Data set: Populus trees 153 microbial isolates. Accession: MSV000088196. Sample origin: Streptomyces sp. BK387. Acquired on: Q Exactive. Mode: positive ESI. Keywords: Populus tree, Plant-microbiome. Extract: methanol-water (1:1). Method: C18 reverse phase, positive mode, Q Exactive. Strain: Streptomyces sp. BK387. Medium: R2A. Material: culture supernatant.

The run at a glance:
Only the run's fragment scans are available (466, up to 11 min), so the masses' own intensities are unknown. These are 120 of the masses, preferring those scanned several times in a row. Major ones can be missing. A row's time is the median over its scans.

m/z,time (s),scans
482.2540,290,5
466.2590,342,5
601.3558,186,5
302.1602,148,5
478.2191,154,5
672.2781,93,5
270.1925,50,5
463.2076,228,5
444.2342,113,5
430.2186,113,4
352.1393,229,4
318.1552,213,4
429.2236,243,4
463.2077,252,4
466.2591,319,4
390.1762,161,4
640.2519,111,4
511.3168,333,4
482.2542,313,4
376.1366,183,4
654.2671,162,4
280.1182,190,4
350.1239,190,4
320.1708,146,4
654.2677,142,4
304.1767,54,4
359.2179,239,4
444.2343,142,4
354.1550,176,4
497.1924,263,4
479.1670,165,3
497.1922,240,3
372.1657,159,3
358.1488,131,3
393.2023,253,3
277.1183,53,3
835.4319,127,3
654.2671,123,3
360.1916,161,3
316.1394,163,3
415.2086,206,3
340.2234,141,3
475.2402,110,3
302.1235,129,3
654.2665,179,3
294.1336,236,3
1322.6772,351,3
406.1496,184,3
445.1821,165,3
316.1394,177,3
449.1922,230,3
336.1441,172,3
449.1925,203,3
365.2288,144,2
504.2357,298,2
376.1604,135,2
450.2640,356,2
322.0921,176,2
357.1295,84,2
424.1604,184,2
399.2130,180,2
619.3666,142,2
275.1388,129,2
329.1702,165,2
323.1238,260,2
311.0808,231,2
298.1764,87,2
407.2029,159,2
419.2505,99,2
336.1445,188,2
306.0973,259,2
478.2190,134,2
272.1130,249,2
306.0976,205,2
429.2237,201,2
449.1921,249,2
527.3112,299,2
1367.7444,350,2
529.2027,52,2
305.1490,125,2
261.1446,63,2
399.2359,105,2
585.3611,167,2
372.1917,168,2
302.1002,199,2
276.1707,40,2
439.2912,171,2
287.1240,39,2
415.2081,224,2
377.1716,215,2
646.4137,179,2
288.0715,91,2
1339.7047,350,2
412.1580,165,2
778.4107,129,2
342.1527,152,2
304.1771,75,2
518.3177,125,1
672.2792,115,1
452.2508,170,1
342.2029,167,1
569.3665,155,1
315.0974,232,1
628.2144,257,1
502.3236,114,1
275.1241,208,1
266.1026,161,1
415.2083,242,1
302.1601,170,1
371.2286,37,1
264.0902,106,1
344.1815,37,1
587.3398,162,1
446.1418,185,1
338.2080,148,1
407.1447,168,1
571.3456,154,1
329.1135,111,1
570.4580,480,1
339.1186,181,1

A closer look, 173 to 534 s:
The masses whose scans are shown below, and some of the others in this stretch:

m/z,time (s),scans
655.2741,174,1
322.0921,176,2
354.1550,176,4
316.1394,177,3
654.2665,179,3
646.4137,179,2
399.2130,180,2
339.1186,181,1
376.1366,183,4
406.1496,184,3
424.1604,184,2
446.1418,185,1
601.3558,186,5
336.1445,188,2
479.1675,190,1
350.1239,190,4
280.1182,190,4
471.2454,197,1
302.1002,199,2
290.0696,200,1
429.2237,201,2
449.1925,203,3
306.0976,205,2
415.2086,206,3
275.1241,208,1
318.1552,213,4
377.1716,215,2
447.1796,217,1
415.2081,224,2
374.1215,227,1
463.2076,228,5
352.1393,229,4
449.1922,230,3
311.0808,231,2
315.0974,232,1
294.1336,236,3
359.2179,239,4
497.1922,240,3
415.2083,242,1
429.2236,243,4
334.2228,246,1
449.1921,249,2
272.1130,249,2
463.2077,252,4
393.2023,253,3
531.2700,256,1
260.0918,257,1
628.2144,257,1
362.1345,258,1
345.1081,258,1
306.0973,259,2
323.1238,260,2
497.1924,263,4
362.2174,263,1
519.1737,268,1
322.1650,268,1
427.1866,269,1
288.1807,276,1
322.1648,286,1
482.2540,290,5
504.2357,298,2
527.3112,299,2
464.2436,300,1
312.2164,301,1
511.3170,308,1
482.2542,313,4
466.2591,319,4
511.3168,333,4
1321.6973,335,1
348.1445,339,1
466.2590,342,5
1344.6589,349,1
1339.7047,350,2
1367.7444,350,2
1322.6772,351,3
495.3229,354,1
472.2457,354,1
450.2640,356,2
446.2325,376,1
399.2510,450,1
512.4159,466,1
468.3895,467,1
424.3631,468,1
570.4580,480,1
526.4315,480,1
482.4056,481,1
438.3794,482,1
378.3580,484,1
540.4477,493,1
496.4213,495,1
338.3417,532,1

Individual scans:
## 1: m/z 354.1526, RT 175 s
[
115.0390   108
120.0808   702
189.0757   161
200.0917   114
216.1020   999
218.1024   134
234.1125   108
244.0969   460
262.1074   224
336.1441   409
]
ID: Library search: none. Ranked ion formulas (unconfirmed): C15H25NNaO7+, score 0.89. If right, neutral C15H25NO7, [M+Na]+. Under C15H25NNaO7+: assigned ions: 262.1074 C14H16NO4+, 244.0969 C14H14NO3+, 234.1125 C13H16NO3+, 218.1024 C9H16NO5+, 216.1020 C13H14NO2+, 200.0917 C9H14NO4+, 189.0757 C8H13O5+, 120.0808 C8H10N+, 115.0390 C5H7O3+.

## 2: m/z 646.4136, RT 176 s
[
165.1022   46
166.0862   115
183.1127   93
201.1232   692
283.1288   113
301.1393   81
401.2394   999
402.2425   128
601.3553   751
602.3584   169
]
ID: Ion C29H56N7O9+, likely [M+H]+ of C29H55N7O9; structure open. (p = 0.72).
Fragment ions: m/z 165.1022 C9H13N2O+; m/z 166.0862 C9H12NO2+; m/z 183.1127 C9H15N2O2+; m/z 201.1232 C9H17N2O3+; m/z 283.1288 C13H19N2O5+; m/z 301.1393 C13H21N2O6+; m/z 401.2394 C18H33N4O6+; m/z 601.3553 C27H49N6O9+ (loss of C2H7N)

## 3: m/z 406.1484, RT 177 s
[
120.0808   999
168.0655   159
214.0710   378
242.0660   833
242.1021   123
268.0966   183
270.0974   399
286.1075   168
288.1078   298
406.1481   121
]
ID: Best ion formula, uncertain: C20H24NO8+. (p = 0.53).
Fragment ions: m/z 120.0808 C8H10N+; m/z 168.0655 C8H10NO3+; m/z 214.0710 C9H12NO5+ (loss of C11H12O3); m/z 242.0660 C10H12NO6+ (loss of C10H12O2); m/z 242.1021 C11H16NO5+ (loss of C9H8O3); m/z 268.0966 C16H14NO3+ (loss of C4H10O5); m/z 270.0974 C12H16NO6+ (loss of C8H8O2); m/z 286.1075 C16H16NO4+ (loss of C4H8O4); m/z 288.1078 C12H18NO7+ (loss of C8H6O); m/z 406.1481 C20H24NO8+ (precursor)

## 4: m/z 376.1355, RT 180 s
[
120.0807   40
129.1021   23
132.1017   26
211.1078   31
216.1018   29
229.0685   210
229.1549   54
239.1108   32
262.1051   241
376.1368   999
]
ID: Best ion formula, uncertain: C17H23NNaO7+. (p = 0.55).
Fragment ions: m/z 120.0807 C8H10N+; m/z 132.1017 C6H14NO2+; m/z 216.1018 C13H14NO2+ (loss of C4H9NaO5); m/z 229.0685 C8H14NaO6+ (loss of C9H9NO); m/z 262.1051 C12H17NNaO4+ (loss of C5H6O3); m/z 376.1368 C17H23NNaO7+ (precursor)

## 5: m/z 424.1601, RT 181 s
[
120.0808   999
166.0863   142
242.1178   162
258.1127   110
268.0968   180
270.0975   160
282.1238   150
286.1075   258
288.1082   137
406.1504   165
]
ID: Ion C20H26NO9+, likely [M+H]+ of C20H25NO9; structure open. (p = 0.89). Likely class: Carboxylic acids and derivatives.
Fragment ions: m/z 120.0808 C8H10N+; m/z 166.0863 C9H12NO2+; m/z 242.1178 C15H16NO2+ (loss of C5H10O7); m/z 258.1127 C15H16NO3+ (loss of C5H10O6); m/z 270.0975 C12H16NO6+ (loss of C8H10O3); m/z 286.1075 C16H16NO4+ (loss of C4H10O5); m/z 288.1082 C12H18NO7+ (loss of C8H8O2); m/z 406.1504 C20H24NO8+ (loss of H2O)

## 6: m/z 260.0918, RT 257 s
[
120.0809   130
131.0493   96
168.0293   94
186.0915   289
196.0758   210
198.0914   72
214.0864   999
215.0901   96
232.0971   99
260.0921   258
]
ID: The ion is C14H14NO4+. (p = 1.00). Likely class: Carboxylic acids and derivatives.
Fragment ions: m/z 120.0809 C8H10N+ (loss of C6H4O4); m/z 131.0493 C9H7O+ (loss of C5H7NO3); m/z 168.0293 C7H6NO4+ (loss of C7H8); m/z 186.0915 C12H12NO+ (loss of C2H2O3); m/z 196.0758 C13H10NO+ (loss of CH2O2 + H2O); m/z 198.0914 C13H12NO+ (loss of CH2O3); m/z 214.0864 C13H12NO2+ (loss of CH2O2); m/z 232.0971 C13H14NO3+ (loss of CO); m/z 260.0921 C14H14NO4+ (precursor)

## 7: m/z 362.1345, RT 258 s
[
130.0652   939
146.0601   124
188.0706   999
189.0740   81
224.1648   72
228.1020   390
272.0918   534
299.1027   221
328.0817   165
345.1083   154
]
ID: The ion is C17H20N3O6+. (p = 0.99).
Fragment ions: m/z 130.0652 C9H8N+; m/z 146.0601 C9H8NO+; m/z 188.0706 C11H10NO2+ (loss of C6H10N2O4); m/z 228.1020 C14H14NO2+ (loss of C3H6N2O4); m/z 272.0918 C15H14NO4+ (loss of C2H6N2O2); m/z 299.1027 C16H15N2O4+ (loss of CH5NO2); m/z 345.1083 C17H17N2O6+ (loss of NH3)

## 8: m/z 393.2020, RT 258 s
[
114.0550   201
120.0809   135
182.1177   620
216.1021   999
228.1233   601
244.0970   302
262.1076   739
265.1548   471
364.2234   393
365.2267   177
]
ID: Ion C20H29N2O6+, likely [M+H]+ of C20H28N2O6; structure open. (p = 0.97). Likely class: Carboxylic acids and derivatives.
Fragment ions: m/z 114.0550 C5H8NO2+; m/z 120.0809 C8H10N+; m/z 182.1177 C10H16NO2+; m/z 216.1021 C13H14NO2+ (loss of C7H15NO4); m/z 228.1233 C11H18NO4+ (loss of C9H11NO2); m/z 244.0970 C14H14NO3+ (loss of C6H15NO3); m/z 262.1076 C14H16NO4+ (loss of C6H13NO2); m/z 265.1548 C14H21N2O3+ (loss of C6H8O3)

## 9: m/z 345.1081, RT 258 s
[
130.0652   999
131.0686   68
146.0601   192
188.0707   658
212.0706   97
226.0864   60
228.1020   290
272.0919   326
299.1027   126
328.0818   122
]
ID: The ion is C17H17N2O6+. (p = 1.00).
Fragment ions: m/z 130.0652 C9H8N+; m/z 146.0601 C9H8NO+ (loss of C8H9NO5); m/z 188.0707 C11H10NO2+ (loss of C6H7NO4); m/z 212.0706 C13H10NO2+ (loss of C4H7NO4); m/z 226.0864 C14H12NO2+ (loss of C3H5NO4); m/z 228.1020 C14H14NO2+ (loss of C3H3NO4); m/z 272.0919 C15H14NO4+ (loss of C2H3NO2); m/z 299.1027 C16H15N2O4+ (loss of CH2O2); m/z 328.0818 C17H14NO6+ (loss of NH3)

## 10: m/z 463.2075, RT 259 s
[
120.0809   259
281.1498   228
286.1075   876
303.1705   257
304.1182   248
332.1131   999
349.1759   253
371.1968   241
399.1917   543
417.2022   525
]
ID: Ion C23H31N2O8+, likely [M+H]+ of C23H30N2O8; structure open. (p = 0.97). Likely class: Carboxylic acids and derivatives.
Fragment ions: m/z 120.0809 C8H10N+; m/z 281.1498 C14H21N2O4+ (loss of C9H10O4); m/z 286.1075 C16H16NO4+ (loss of C7H15NO4); m/z 303.1705 C17H23N2O3+ (loss of C6H8O5); m/z 304.1182 C16H18NO5+ (loss of C7H13NO3); m/z 332.1131 C17H18NO6+ (loss of C6H13NO2); m/z 349.1759 C18H25N2O5+ (loss of C5H6O3); m/z 371.1968 C21H27N2O4+ (loss of C2H4O4); m/z 399.1917 C22H27N2O5+ (loss of CH2O2 + H2O); m/z 417.2022 C22H29N2O6+ (loss of CH2O2)

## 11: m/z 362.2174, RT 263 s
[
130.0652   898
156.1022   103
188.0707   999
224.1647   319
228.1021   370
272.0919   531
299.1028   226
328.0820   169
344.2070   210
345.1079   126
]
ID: Ion C17H32NO7+, likely [M+H]+ of C17H31NO7; structure open. (p = 0.91).
Fragment ions: m/z 130.0652 C9H8N+; m/z 156.1022 C8H14NO2+; m/z 188.0707 C11H10NO2+; m/z 224.1647 C13H22NO2+ (loss of C4H10O5); m/z 344.2070 C17H30NO6+ (loss of H2O)

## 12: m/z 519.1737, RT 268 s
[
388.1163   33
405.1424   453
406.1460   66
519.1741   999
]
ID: Ion C26H28N2NaO8+, likely [M+Na]+ of C26H28N2O8; structure open. (p = 0.97).
Fragment ions: m/z 388.1163 C21H19NNaO5+ (loss of C5H9NO3); m/z 405.1424 C21H22N2NaO5+ (loss of C5H6O3); m/z 519.1741 C26H28N2NaO8+ (precursor)

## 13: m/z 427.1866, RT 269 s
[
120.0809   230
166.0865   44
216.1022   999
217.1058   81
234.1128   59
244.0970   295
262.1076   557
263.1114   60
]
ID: Ion C23H27N2O6+, likely [M+H]+ of C23H26N2O6; structure open. (p = 0.99). Likely class: Carboxylic acids and derivatives.
Fragment ions: m/z 120.0809 C8H10N+; m/z 166.0865 C9H12NO2+; m/z 216.1022 C13H14NO2+; m/z 234.1128 C13H16NO3+ (loss of C10H11NO3); m/z 244.0970 C14H14NO3+ (loss of C9H13NO3); m/z 262.1076 C14H16NO4+ (loss of C9H11NO2)
Structure candidates for C23H26N2O6 [M+H]+, most likely first: O=C(CCCC(=O)NC(Cc1ccccc1)C(=O)O)NC(Cc1ccccc1)C(=O)O (in silico), p=0.12; something else, p=0.88

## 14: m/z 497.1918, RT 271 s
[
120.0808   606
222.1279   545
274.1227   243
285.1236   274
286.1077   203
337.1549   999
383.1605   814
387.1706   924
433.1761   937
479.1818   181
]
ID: Appears at about the same time as scan 12, and together they fit one molecule, C26H28N2O8, as [M+Na]+ there and [M+H]+ here. So this ion is probably C26H29N2O8+.
Fragment ions: m/z 120.0808 C8H10N+; m/z 222.1279 C16H16N+; m/z 274.1227 C19H16NO+; m/z 285.1236 C16H17N2O3+; m/z 286.1077 C16H16NO4+; m/z 337.1549 C20H21N2O3+ (loss of C6H8O5); m/z 383.1605 C21H23N2O5+ (loss of C5H6O3); m/z 387.1706 C24H23N2O3+ (loss of C2H6O5); m/z 433.1761 C25H25N2O5+ (loss of CH2O2 + H2O); m/z 479.1818 C26H27N2O7+ (loss of H2O)

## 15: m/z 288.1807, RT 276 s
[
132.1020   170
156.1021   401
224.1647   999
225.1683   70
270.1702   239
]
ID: Ion C14H26NO5+, likely [M+H]+ of C14H25NO5; structure open. (p = 0.99). Likely class: Carboxylic acids and derivatives.
Fragment ions: m/z 132.1020 C6H14NO2+ (loss of C8H12O3); m/z 156.1021 C8H14NO2+ (loss of C6H12O3); m/z 224.1647 C13H22NO2+ (loss of CH2O2 + H2O); m/z 270.1702 C14H24NO4+ (loss of H2O)

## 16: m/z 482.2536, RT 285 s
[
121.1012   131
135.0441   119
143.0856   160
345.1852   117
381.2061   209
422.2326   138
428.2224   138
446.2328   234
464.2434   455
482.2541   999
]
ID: Best ion formula, uncertain: C28H36NO6+. (p = 0.82).
Fragment ions: m/z 121.1012 C9H13+; m/z 135.0441 C8H7O2+; m/z 143.0856 C11H11+; m/z 345.1852 C24H25O2+ (loss of C4H11NO4); m/z 381.2061 C24H29O4+ (loss of C4H7NO2); m/z 422.2326 C26H32NO4+ (loss of C2H4O2); m/z 428.2224 C28H30NO3+ (loss of 3 H2O); m/z 446.2328 C28H32NO4+ (loss of 2 H2O); m/z 464.2434 C28H34NO5+ (loss of H2O); m/z 482.2541 C28H36NO6+ (precursor)

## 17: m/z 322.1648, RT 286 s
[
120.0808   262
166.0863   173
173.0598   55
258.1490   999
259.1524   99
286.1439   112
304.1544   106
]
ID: Ion C17H24NO5+, likely [M+H]+ of C17H23NO5; structure open. (p = 0.99). Likely class: Carboxylic acids and derivatives.
Fragment ions: m/z 120.0808 C8H10N+; m/z 166.0863 C9H12NO2+ (loss of C8H12O3); m/z 173.0598 C11H9O2+ (loss of C6H15NO3); m/z 258.1490 C16H20NO2+ (loss of CH2O2 + H2O); m/z 286.1439 C17H20NO3+ (loss of 2 H2O); m/z 304.1544 C17H22NO4+ (loss of H2O)

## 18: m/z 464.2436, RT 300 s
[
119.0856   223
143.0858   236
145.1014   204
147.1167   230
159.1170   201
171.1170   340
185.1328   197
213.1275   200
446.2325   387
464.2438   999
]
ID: The ion is C28H34NO5+. (p = 0.99).
Fragment ions: m/z 119.0856 C9H11+; m/z 143.0858 C11H11+; m/z 145.1014 C11H13+; m/z 147.1167 C11H15+; m/z 159.1170 C12H15+; m/z 171.1170 C13H15+; m/z 185.1328 C14H17+; m/z 213.1275 C15H17O+; m/z 446.2325 C28H32NO4+ (loss of H2O); m/z 464.2438 C28H34NO5+ (precursor)

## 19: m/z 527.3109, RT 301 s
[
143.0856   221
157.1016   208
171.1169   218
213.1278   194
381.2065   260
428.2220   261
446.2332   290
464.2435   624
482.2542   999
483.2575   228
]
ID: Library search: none. Ranked ion formulas (unconfirmed): C30H43N2O6+, score 0.24. Neutral losses: C2H7N to 482.2542. By mass alone: 171.1169 C13H15+, 157.1016 C12H13+, 143.0856 C11H11+.

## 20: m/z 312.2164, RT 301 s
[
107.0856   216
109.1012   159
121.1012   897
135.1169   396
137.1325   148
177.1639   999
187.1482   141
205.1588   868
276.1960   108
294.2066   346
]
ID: Ion C17H30NO4+, likely [M+H]+ of C17H29NO4; structure open. (p = 0.83).
Fragment ions: m/z 107.0856 C8H11+; m/z 109.1012 C8H13+; m/z 121.1012 C9H13+ (loss of C8H17NO4); m/z 135.1169 C10H15+ (loss of C7H15NO4); m/z 137.1325 C10H17+ (loss of C7H13NO4); m/z 177.1639 C13H21+ (loss of C4H9NO4); m/z 187.1482 C14H19+; m/z 205.1588 C14H21O+ (loss of C3H9NO3); m/z 276.1960 C17H26NO2+ (loss of 2 H2O); m/z 294.2066 C17H28NO3+ (loss of H2O)

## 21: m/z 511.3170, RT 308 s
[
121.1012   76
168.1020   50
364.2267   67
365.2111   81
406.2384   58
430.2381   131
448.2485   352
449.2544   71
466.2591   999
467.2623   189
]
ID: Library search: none. Ranked ion formulas (unconfirmed): C30H43N2O5+, score 0.51. Under C30H43N2O5+: fragment formulas: 466.2591 C28H36NO5+, 448.2485 C28H34NO4+, 430.2381 C28H32NO3+, 406.2384 C26H32NO3+, 365.2111 C24H29O3+, 364.2267 C24H30NO2+, 168.1020 C9H14NO2+, 121.1012 C9H13+. Neutral losses: C2H7N to 466.2591.

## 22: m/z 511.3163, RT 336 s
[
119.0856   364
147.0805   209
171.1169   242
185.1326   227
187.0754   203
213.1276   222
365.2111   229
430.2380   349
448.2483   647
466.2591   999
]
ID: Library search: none. Ranked ion formulas (unconfirmed): C30H43N2O5+, score 0.35. Neutral losses: C2H7N to 466.2591. By mass alone: 171.1169 C13H15+, 119.0856 C9H11+.

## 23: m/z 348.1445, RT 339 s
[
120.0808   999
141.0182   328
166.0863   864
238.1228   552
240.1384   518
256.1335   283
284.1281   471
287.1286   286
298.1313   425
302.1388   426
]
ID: Ion C18H22NO6+, likely [M+H]+ of C18H21NO6; structure open. (p = 0.97). Likely class: Carboxylic acids and derivatives.
Fragment ions: m/z 120.0808 C8H10N+; m/z 141.0182 C6H5O4+; m/z 166.0863 C9H12NO2+ (loss of C9H10O4); m/z 238.1228 C16H16NO+ (loss of C2H6O5); m/z 240.1384 C16H18NO+ (loss of C2H4O5); m/z 256.1335 C16H18NO2+ (loss of C2H4O4); m/z 284.1281 C17H18NO3+ (loss of CH2O2 + H2O); m/z 287.1286 C17H19O4+ (loss of CH3NO2); m/z 302.1388 C17H20NO4+ (loss of CH2O2)

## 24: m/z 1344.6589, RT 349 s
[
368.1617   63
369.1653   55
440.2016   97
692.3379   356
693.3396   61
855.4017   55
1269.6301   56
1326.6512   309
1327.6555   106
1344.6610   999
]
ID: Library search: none. No formula scored well. Neutral losses: H2O to 1326.6512, C2H5NO2 to 1269.6301.

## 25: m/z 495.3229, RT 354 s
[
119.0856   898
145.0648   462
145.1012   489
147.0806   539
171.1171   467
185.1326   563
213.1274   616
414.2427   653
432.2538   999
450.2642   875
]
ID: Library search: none. Ranked ion formulas (unconfirmed): C30H43N2O4+, score 0.20. Neutral losses: C2H7N to 450.2642. By mass alone: 171.1171 C13H15+, 145.1012 C11H13+, 119.0856 C9H11+.

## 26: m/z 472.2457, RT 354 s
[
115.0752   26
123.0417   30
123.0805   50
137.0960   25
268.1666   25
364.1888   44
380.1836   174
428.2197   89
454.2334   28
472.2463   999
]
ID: The ion is C28H35NNaO4+. Another ion of the same compound would help confirm this. (p = 0.97).
Fragment ions: m/z 115.0752 C6H11O2+; m/z 123.0417 C5H8NaO2+; m/z 123.0805 C8H11O+; m/z 137.0960 C9H13O+; m/z 268.1666 C16H23NNaO+; m/z 364.1888 C21H27NNaO3+ (loss of C7H8O); m/z 380.1836 C21H27NNaO4+ (loss of C7H8); m/z 428.2197 C26H31NNaO3+ (loss of C2H4O); m/z 472.2463 C28H35NNaO4+ (precursor)

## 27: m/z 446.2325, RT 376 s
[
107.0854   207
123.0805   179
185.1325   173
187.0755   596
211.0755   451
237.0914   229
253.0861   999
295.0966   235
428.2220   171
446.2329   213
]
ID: Best ion formula, uncertain: C28H32NO4+. (p = 0.89).
Fragment ions: m/z 107.0854 C8H11+; m/z 123.0805 C8H11O+; m/z 185.1325 C14H17+; m/z 187.0755 C12H11O2+; m/z 211.0755 C14H11O2+; m/z 237.0914 C16H13O2+; m/z 253.0861 C16H13O3+ (loss of C12H19NO); m/z 295.0966 C18H15O4+ (loss of C10H17N); m/z 428.2220 C28H30NO3+ (loss of H2O); m/z 446.2329 C28H32NO4+ (precursor)

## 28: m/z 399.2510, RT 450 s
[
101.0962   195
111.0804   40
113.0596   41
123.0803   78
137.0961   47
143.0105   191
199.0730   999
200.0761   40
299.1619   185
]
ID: C18H39O7P, [M+H]+: Tri(butoxyethyl)phosphate or an isomer (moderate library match). C(CC)COCCOP(=O)(OCCOCCCC)OCCOCCCC. Belongs to Organic phosphoric acids and derivatives.
Fragment ions: m/z 143.0105 C2H8O5P+; m/z 199.0730 C6H16O5P+; m/z 299.1619 C12H28O6P+ (loss of C6H12O)

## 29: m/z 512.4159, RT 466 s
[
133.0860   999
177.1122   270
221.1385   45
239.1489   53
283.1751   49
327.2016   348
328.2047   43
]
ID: Ion C26H58NO8+, likely [M+NH4]+ of C26H54O8; structure open. (p = 0.96). Likely class: Organooxygen compounds.
Fragment ions: m/z 133.0860 C6H13O3+; m/z 177.1122 C8H17O4+; m/z 221.1385 C10H21O5+; m/z 239.1489 C10H23O6+; m/z 283.1751 C12H27O7+; m/z 327.2016 C14H31O8+ (loss of C12H27N)
Structure candidates for C26H54O8 [M+NH4]+, most likely first: Dodecylheptaglycol, CCCCCCCCCCCCOCCOCCOCCOCCOCCOCCOCCO, p=0.38; CCCCCCCCCCC(C)OCCOCCOCCOCCOCCOCCOCCO (in silico), p=0.04; CCCCCCCC(CCCC)OCCOCCOCCOCCOCCOCCOCCO, p=0.04; something else, p=0.54

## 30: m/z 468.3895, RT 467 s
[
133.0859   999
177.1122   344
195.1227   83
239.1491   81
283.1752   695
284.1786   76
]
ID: Ion C24H54NO7+, likely [M+NH4]+ of C24H50O7; structure open. (p = 0.96). Likely class: Organooxygen compounds.
Fragment ions: m/z 195.1227 C8H19O5+; m/z 239.1491 C10H23O6+; m/z 283.1752 C12H27O7+ (loss of C12H27N)

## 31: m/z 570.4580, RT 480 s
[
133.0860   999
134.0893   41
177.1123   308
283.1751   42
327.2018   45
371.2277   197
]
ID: Ion C29H64NO9+, likely [M+NH4]+ of C29H60O9; structure open. (p = 0.92). Likely class: Organooxygen compounds.
Fragment ions: m/z 133.0860 C6H13O3+; m/z 177.1123 C8H17O4+; m/z 283.1751 C12H27O7+; m/z 327.2018 C14H31O8+; m/z 371.2277 C16H35O9+ (loss of C13H29N)
Structure candidates for C29H60O9 [M+NH4]+, most likely first: CCCCCCCCCCCC(C)OCCOCCOCCOCCOCCOCCOCCOCCO, p=0.27; CCCCCCCCCCCCCOCCOCCOCCOCCOCCOCCOCCOCCO, p=0.18; something else, p=0.55

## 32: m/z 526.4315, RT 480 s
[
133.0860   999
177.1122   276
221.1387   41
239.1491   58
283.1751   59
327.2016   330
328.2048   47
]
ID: Ion C27H60NO8+, likely [M+NH4]+ of C27H56O8; structure open. (p = 0.98). Likely class: Organooxygen compounds.
Fragment ions: m/z 239.1491 C10H23O6+; m/z 283.1751 C12H27O7+; m/z 327.2016 C14H31O8+ (loss of C13H29N)
Structure candidates for C27H56O8 [M+NH4]+, most likely first: CCCCCCCCCCCCCOCCOCCOCCOCCOCCOCCOCCO, p=0.17; CCCCCCCCCCCC(C)OCCOCCOCCOCCOCCOCCOCCO (in silico), p=0.09; something else, p=0.74

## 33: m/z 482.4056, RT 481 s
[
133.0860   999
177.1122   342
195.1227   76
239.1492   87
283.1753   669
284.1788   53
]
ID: Ion C25H56NO7+, likely [M+NH4]+ of C25H52O7; structure open. (p = 0.90). Likely class: Organooxygen compounds.
Fragment ions: m/z 195.1227 C8H19O5+; m/z 239.1492 C10H23O6+; m/z 283.1753 C12H27O7+ (loss of C13H29N)
Structure candidates for C25H52O7 [M+NH4]+, most likely first: CCCCCCCCCCCCCOCCOCCOCCOCCOCCOCCO, p=0.24; CCCCCCCCCCCC(C)OCCOCCOCCOCCOCCOCCO (in silico), p=0.08; something else, p=0.68

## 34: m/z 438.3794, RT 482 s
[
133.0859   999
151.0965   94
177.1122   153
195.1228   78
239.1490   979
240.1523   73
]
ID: Ion C23H52NO6+, likely [M+NH4]+ of C23H48O6; structure open. (p = 0.92). Likely class: Organooxygen compounds.
Fragment ions: m/z 151.0965 C6H15O4+; m/z 195.1228 C8H19O5+; m/z 239.1490 C10H23O6+ (loss of C13H29N)
Structure candidates for C23H48O6 [M+NH4]+, most likely first: 2-[2-[2-[2-(2-tridecoxyethoxy)ethoxy]ethoxy]ethoxy]ethanol, CCCCCCCCCCCCCOCCOCCOCCOCCOCCO, p=0.13; CCCCCCCCCCCC(C)OCCOCCOCCOCCOCCO (in silico), p=0.12; something else, p=0.75

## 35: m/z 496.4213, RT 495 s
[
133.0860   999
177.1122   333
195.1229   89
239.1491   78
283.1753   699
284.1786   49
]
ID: Ion C26H58NO7+, likely [M+NH4]+ of C26H54O7; structure open. (p = 0.95). Likely class: Organooxygen compounds.
Fragment ions: m/z 195.1229 C8H19O5+; m/z 239.1491 C10H23O6+; m/z 283.1753 C12H27O7+
Structure candidates for C26H54O7 [M+NH4]+, most likely first: 3,6,9,12,15,18-Hexaoxadotriacontan-1-ol, CCCCCCCCCCCCCCOCCOCCOCCOCCOCCOCCO, p=0.43; CCCCCCCCCCCCC(C)OCCOCCOCCOCCOCCOCCO (in silico), p=0.07; something else, p=0.50

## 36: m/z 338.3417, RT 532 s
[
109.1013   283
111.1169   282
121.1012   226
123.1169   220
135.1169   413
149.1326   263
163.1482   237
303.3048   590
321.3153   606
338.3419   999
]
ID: Ion C22H44NO+, likely [M+H]+ of C22H43NO; structure open. (p = 0.95). Likely class: Fatty Acyls.
Fragment ions: m/z 109.1013 C8H13+; m/z 111.1169 C8H15+; m/z 121.1012 C9H13+; m/z 123.1169 C9H15+; m/z 135.1169 C10H15+; m/z 149.1326 C11H17+; m/z 163.1482 C12H19+; m/z 303.3048 C22H39+ (loss of H2O + NH3); m/z 321.3153 C22H41O+ (loss of NH3); m/z 338.3419 C22H44NO+ (precursor)

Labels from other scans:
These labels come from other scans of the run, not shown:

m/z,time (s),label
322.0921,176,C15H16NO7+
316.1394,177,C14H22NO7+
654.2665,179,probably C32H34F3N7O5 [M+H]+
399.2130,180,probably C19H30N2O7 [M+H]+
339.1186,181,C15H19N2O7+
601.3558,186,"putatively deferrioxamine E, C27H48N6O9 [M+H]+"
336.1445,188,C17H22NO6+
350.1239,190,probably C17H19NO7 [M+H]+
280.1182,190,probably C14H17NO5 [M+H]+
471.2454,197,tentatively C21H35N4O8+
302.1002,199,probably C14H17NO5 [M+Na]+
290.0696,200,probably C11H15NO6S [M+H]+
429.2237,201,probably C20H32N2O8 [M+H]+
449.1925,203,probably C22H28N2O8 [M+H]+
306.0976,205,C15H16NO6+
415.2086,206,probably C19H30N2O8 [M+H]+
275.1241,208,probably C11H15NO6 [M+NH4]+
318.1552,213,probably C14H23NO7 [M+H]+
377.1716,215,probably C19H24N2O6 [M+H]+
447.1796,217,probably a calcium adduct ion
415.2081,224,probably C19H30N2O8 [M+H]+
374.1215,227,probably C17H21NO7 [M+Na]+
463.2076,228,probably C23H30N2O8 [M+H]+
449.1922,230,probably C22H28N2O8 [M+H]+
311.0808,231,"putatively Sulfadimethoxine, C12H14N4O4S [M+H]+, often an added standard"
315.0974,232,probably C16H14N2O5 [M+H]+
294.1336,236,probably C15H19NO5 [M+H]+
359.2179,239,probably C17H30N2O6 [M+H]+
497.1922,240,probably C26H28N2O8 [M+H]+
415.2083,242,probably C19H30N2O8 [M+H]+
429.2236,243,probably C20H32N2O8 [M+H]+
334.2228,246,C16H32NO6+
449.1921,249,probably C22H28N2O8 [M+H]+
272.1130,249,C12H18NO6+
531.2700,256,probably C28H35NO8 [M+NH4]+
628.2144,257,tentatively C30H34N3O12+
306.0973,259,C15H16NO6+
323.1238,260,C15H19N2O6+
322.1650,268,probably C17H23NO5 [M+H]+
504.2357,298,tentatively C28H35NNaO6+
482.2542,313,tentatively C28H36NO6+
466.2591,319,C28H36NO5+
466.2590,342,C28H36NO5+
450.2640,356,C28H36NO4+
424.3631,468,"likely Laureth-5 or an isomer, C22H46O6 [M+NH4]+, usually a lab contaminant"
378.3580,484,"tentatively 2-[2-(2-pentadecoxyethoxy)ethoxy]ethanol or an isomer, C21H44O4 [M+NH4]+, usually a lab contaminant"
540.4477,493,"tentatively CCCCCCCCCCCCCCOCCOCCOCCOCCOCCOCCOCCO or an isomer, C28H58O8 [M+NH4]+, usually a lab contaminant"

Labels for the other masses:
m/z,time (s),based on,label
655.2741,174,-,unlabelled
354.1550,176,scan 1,unlabelled
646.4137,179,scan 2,probably C29H55N7O9 [M+H]+
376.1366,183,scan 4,tentatively C17H23NNaO7+
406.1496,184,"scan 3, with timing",probably [M+H-H2O]+ of the molecule that gives 424.1604 (C20H25NO9)
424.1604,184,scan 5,probably C20H25NO9 [M+H]+
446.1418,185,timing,probably [M+Na]+ of the molecule that gives 424.1604 (C20H25NO9)
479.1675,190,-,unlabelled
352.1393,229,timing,probably [M+H]+ of the molecule that gives 374.1215 (C17H21NO7)
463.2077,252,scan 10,probably C23H30N2O8 [M+H]+
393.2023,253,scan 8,probably C20H28N2O6 [M+H]+
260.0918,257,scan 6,C14H14NO4+
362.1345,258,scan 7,C17H20N3O6+
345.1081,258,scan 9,C17H17N2O6+
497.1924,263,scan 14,probably C26H28N2O8 [M+H]+
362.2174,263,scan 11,probably C17H31NO7 [M+H]+
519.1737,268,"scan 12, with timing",probably [M+Na]+ of the molecule that gives 497.1924 (C26H28N2O8)
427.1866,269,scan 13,probably C23H26N2O6 [M+H]+
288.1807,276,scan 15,probably C14H25NO5 [M+H]+
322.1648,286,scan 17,probably C17H23NO5 [M+H]+
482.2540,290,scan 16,tentatively C28H36NO6+
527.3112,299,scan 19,unlabelled
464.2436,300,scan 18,C28H34NO5+
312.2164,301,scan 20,probably C17H29NO4 [M+H]+
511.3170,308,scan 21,unlabelled
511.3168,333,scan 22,unlabelled
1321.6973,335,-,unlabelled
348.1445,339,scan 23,probably C18H21NO6 [M+H]+
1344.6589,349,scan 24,unlabelled
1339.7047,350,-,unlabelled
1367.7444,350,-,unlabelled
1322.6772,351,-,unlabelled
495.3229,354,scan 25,unlabelled
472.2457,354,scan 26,probably C28H35NNaO4+
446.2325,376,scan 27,tentatively C28H32NO4+
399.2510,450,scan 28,"tentatively Tri(butoxyethyl)phosphate or an isomer, C18H39O7P [M+H]+, usually a lab contaminant"
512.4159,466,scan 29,probably C26H54O8 [M+NH4]+
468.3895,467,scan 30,probably C24H50O7 [M+NH4]+
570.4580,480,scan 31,probably C29H60O9 [M+NH4]+
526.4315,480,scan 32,probably C27H56O8 [M+NH4]+
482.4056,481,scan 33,probably C25H52O7 [M+NH4]+
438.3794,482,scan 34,probably C23H48O6 [M+NH4]+
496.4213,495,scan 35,probably C26H54O7 [M+NH4]+
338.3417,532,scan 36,probably C22H43NO [M+H]+

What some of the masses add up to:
- At 184 s, 3 masses probably come from one molecule, C20H25NO9: 424.1604 [M+H]+, 446.1418 [M+Na]+ and 406.1496 [M+H-H2O]+.
- At 227 s, 2 masses probably come from one molecule, C17H21NO7: 374.1215 [M+Na]+ and 352.1393 [M+H]+.
- At 263 s, 2 masses probably come from one molecule, C26H28N2O8: 497.1924 [M+H]+ and 519.1737 [M+Na]+.